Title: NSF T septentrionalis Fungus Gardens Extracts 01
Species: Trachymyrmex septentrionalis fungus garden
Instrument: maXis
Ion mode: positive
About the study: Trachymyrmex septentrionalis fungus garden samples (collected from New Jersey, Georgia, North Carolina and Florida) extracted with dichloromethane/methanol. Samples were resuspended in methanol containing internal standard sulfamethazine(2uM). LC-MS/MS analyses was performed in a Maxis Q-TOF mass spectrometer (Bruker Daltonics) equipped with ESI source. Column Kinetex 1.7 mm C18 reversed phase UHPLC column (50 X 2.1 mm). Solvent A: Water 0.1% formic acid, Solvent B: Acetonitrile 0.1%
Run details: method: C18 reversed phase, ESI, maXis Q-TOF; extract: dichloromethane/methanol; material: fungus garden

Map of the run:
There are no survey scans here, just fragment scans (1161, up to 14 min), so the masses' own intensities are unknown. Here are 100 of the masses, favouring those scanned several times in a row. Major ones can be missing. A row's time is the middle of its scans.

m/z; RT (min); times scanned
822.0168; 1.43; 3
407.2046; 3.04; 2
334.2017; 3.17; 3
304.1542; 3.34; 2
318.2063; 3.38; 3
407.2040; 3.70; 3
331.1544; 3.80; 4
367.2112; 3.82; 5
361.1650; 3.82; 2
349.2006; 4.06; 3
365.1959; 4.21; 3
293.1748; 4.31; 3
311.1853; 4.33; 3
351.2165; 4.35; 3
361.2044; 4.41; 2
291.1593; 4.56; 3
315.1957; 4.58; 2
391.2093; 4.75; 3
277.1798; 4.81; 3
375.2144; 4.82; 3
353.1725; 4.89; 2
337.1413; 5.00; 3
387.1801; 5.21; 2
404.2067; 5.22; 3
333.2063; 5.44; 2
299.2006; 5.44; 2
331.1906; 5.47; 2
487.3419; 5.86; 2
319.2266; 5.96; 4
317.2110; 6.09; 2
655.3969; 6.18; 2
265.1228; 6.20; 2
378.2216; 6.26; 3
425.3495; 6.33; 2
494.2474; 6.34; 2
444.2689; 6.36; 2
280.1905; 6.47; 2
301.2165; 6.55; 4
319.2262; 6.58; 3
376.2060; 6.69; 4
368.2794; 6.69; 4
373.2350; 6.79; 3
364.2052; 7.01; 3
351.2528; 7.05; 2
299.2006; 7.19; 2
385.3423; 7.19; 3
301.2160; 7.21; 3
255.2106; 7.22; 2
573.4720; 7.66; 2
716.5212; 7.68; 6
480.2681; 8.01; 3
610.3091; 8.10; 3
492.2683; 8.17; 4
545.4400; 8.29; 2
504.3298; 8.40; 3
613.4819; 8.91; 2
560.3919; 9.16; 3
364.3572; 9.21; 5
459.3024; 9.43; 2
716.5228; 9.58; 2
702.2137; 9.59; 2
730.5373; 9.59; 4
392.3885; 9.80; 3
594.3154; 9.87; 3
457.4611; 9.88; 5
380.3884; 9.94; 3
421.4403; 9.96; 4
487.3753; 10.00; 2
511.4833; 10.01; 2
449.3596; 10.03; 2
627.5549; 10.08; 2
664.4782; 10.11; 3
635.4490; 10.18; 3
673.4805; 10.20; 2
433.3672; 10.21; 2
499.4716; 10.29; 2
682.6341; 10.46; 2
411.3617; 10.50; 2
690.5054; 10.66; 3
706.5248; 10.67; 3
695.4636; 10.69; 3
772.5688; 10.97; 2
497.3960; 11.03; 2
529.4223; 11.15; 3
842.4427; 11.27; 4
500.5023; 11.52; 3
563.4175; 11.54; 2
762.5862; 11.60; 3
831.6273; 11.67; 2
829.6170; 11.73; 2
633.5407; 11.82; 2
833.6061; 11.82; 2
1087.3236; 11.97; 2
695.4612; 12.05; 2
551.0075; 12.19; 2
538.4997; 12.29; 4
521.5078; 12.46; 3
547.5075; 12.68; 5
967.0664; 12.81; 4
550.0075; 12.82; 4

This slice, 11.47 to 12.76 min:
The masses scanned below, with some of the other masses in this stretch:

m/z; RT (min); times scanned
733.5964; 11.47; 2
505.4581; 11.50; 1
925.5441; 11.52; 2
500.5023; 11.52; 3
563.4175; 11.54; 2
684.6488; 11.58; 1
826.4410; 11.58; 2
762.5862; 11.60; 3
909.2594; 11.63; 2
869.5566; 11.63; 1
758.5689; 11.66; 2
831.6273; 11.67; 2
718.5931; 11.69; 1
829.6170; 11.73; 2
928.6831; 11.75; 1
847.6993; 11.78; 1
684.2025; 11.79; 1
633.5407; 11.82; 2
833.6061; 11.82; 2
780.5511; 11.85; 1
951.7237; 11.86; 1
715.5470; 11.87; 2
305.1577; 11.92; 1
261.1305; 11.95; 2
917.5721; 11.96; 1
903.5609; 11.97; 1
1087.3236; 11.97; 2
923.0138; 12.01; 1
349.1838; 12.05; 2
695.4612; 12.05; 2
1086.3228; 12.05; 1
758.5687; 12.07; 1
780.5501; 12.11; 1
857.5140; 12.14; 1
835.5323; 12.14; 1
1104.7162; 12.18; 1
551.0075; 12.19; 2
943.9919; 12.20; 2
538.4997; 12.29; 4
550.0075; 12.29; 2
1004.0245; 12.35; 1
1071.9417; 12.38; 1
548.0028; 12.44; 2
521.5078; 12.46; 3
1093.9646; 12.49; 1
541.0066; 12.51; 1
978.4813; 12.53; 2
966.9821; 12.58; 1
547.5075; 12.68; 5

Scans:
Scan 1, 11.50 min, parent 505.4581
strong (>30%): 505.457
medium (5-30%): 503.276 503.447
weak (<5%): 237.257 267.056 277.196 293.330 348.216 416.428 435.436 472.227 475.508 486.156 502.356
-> Ion formula probably C31H62NaO3+. Another ion of the same compound would help confirm this.

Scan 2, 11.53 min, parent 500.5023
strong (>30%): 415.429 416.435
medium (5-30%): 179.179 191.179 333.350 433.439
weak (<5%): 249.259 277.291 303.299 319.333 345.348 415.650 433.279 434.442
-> Ion formula probably C31H66NO3+. Confidence 0.69.
Fragment ions:
179.179 C13H23+
191.179 C14H23+
415.429 C30H55+
433.439 C30H57O+

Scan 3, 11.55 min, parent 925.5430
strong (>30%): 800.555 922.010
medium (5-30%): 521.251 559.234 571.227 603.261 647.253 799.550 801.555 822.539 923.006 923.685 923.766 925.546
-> Ion formula probably C55H74N4NaO7+. Some main peaks are unassigned, so the spectrum may be mixed.

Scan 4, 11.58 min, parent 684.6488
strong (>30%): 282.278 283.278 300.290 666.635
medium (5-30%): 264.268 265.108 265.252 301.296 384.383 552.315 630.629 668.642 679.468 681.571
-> C42H86NO5+; most likely C42H85NO5 as [M+H]+. No structure assigned.

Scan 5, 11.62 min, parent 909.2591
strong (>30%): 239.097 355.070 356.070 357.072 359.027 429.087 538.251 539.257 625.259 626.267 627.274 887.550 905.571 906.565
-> Reads as siloxane background ion. A better scan would help confirm this. Confidence 0.93.

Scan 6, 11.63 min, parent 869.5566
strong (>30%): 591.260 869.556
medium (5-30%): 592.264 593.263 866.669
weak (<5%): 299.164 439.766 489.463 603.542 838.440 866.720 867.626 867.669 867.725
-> Ion formula probably C55H73N4O5+.

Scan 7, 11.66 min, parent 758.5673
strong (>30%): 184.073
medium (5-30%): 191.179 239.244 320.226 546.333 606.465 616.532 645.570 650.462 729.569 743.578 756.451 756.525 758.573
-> Fragments are those of a phosphatidylcholine. Mass fits PC 34:2, C42H80NO8P, as [M+H]+. Sum composition; the individual chains are not resolved.
Fragment ions:
184.073 C5H15NO4P+
191.179 C14H23+
546.333 C28H51O8P+•
645.570 C41H75NO4+•
758.573 C42H81NO8P+ precursor

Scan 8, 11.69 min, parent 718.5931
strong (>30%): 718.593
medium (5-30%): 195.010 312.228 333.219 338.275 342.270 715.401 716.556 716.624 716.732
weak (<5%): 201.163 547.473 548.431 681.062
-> Ion formula probably C42H81NNaO6+. Another ion of the same compound would help confirm this.

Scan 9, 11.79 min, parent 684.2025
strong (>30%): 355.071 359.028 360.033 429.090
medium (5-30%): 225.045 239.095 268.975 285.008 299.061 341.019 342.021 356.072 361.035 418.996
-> Reads as siloxane background ion. Confidence 0.95.

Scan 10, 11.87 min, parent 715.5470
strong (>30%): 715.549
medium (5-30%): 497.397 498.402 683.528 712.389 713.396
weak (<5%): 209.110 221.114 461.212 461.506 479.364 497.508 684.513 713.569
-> Ion formula probably C42H76NaO7+. Another ion of the same compound would help confirm this.

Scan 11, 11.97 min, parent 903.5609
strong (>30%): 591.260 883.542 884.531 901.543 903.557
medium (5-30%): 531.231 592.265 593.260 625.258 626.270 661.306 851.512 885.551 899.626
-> Ion formula probably C55H75N4O7+. A better scan would help confirm this.

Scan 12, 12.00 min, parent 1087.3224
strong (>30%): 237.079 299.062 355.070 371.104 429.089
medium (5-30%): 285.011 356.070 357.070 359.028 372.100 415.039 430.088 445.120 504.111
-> Reads as siloxane background ion. A better scan would help confirm this. Confidence 0.93.

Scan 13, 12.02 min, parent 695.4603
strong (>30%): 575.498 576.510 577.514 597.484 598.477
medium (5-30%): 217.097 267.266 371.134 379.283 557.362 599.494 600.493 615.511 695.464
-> Probably PA 34:2, C37H69O8P, as [M+Na]+. Confidence 0.74.
Fragment ions:
217.097 C8H19NaO3P+
379.283 C23H39O4+
557.362 C30H54O7P+
575.498 C35H68NaO4+
597.484 C37H66NaO4+ (H3PO4 lost)
695.464 C37H69NaO8P+ precursor

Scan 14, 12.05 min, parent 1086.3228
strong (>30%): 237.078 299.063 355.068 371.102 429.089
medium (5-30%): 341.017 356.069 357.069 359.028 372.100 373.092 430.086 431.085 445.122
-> Reads as siloxane background ion. Confidence 0.95.

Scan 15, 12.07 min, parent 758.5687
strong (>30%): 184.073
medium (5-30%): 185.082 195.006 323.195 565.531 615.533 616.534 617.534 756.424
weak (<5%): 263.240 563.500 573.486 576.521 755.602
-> Fragments are those of a phosphatidylcholine. Mass fits PC 34:2, C42H80NO8P, as [M+H]+.
Fragment ions:
184.073 C5H15NO4P+
185.082 C9H13O4+
195.006 C5H8O6P+
563.500 C36H67O4+
565.531 C40H69O+
573.486 C37H65O4+
615.533 C40H71O4+

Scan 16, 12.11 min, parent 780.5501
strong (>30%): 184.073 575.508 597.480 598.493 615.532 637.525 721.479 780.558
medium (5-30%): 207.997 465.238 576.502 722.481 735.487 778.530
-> Comes out with scan 15, and together they fit one molecule, C42H80NO8P, as [M+H]+ there and [M+Na]+ here. Tentatively the lipid PC 34:2 (C42H80NO8P, [M+Na]+). Confidence 0.53.
Fragment ions:
207.997 C3H8NNaO6P+
465.238 C23H39NaO6P+
575.508 C40H65NO+•
721.479 C39H71NaO8P+ (C3H9N lost)
780.558 C42H80NNaO8P+ precursor

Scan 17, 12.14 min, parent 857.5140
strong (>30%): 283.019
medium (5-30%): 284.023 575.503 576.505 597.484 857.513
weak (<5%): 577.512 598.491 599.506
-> C43H79NaO13P+; most likely C43H79O13P as [M+Na]+. No structure assigned. Confidence 0.99. Class: Glycerophospholipids.
Fragment ions:
283.019 C6H13NaO9P+
857.513 C43H79NaO13P+ precursor

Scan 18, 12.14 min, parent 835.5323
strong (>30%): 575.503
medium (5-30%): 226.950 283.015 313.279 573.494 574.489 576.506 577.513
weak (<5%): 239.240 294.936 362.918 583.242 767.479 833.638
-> Comes out with scan 17, and together they fit one molecule, C43H79O13P, as [M+Na]+ there and [M+H]+ here. So this ion is probably C43H80O13P+.
Fragment ions:
283.015 C15H8O4P+
575.503 C37H67O4+

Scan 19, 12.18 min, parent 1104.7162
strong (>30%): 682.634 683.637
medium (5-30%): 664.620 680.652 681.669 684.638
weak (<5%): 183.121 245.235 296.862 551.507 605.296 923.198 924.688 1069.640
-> [M+H]+ of C54H106NO19P; a weak lead is MIPC-D (C24), CCCCCCCCCCCCCCCCCCCCCC(O)C(O)C(=O)NC(COP(=O)(O)OC1C(O)C(O)C(O)C(O)C1OC1OC(CO)C(O)C(O)C1O)C(O)C(O)CCCCCCCCCCCCCC or something close to it. Confidence 0.52.
Fragment ions:
680.652 C43H86NO4+
682.634 C42H84NO5+
924.688 C49H99NO12P+
Ranked candidates for C54H106NO19P [M+H]+:
0.10 MIPC-D (C24), CCCCCCCCCCCCCCCCCCCCCC(O)C(O)C(=O)NC(COP(=O)(O)OC1C(O)C(O)C(O)C(O)C1OC1OC(CO)C(O)C(O)C1O)C(O)C(O)CCCCCCCCCCCCCC
0.90 other

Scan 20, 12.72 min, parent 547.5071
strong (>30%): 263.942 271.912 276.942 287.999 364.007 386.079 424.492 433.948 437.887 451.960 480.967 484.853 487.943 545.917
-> Reads as inorganic or metal-containing ion. Confidence 0.65.

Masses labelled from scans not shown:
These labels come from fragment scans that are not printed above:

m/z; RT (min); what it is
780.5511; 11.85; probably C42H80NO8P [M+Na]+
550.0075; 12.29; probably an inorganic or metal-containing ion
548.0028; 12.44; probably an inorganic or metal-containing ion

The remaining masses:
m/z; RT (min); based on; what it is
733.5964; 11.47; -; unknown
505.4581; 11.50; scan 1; tentatively C31H62NaO3+
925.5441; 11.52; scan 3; tentatively C55H74N4NaO7+ (the spectrum may be mixed)
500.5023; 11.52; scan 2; tentatively C31H66NO3+
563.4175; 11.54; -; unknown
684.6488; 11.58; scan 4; probably C42H85NO5 [M+H]+
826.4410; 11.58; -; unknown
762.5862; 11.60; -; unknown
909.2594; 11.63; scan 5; probably a siloxane background ion
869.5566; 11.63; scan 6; tentatively C55H73N4O5+
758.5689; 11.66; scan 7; PC 34:2, C42H80NO8P [M+H]+
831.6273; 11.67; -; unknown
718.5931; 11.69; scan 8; tentatively C42H81NNaO6+
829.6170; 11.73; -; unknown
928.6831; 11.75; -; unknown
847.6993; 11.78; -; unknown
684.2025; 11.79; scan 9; probably a siloxane background ion
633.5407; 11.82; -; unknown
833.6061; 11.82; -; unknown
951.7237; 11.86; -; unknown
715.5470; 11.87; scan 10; tentatively C42H76NaO7+
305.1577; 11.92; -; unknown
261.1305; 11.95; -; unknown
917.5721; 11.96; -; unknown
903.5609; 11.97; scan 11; tentatively C55H75N4O7+
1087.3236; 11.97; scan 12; probably a siloxane background ion
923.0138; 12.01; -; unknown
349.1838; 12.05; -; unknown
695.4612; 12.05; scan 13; likely PA 34:2, C37H69O8P [M+Na]+
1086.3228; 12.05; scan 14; probably a siloxane background ion
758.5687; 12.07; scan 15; PC 34:2, C42H80NO8P [M+H]+
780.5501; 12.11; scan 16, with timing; probably [M+Na]+ of the molecule that gives 758.5687 (PC 34:2)
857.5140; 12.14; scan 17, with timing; probably [M+Na]+ of the molecule that gives 835.5323 (C43H79O13P)
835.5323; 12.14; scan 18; probably C43H79O13P [M+H]+
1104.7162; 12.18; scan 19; tentatively MIPC-D (C24) or an isomer, C54H106NO19P [M+H]+
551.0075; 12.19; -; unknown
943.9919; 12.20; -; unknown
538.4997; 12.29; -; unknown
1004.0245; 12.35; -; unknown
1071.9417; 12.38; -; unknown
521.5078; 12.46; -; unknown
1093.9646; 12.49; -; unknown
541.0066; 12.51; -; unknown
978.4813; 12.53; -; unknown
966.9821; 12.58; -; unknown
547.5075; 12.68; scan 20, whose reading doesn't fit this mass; unknown

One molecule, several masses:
- At 12.07 min, 2 masses probably come from one molecule, PC 34:2 (C42H80NO8P): 758.5687 [M+H]+ and 780.5501 [M+Na]+.
- At 12.14 min, 2 masses probably come from one molecule, C43H79O13P: 835.5323 [M+H]+ and 857.5140 [M+Na]+.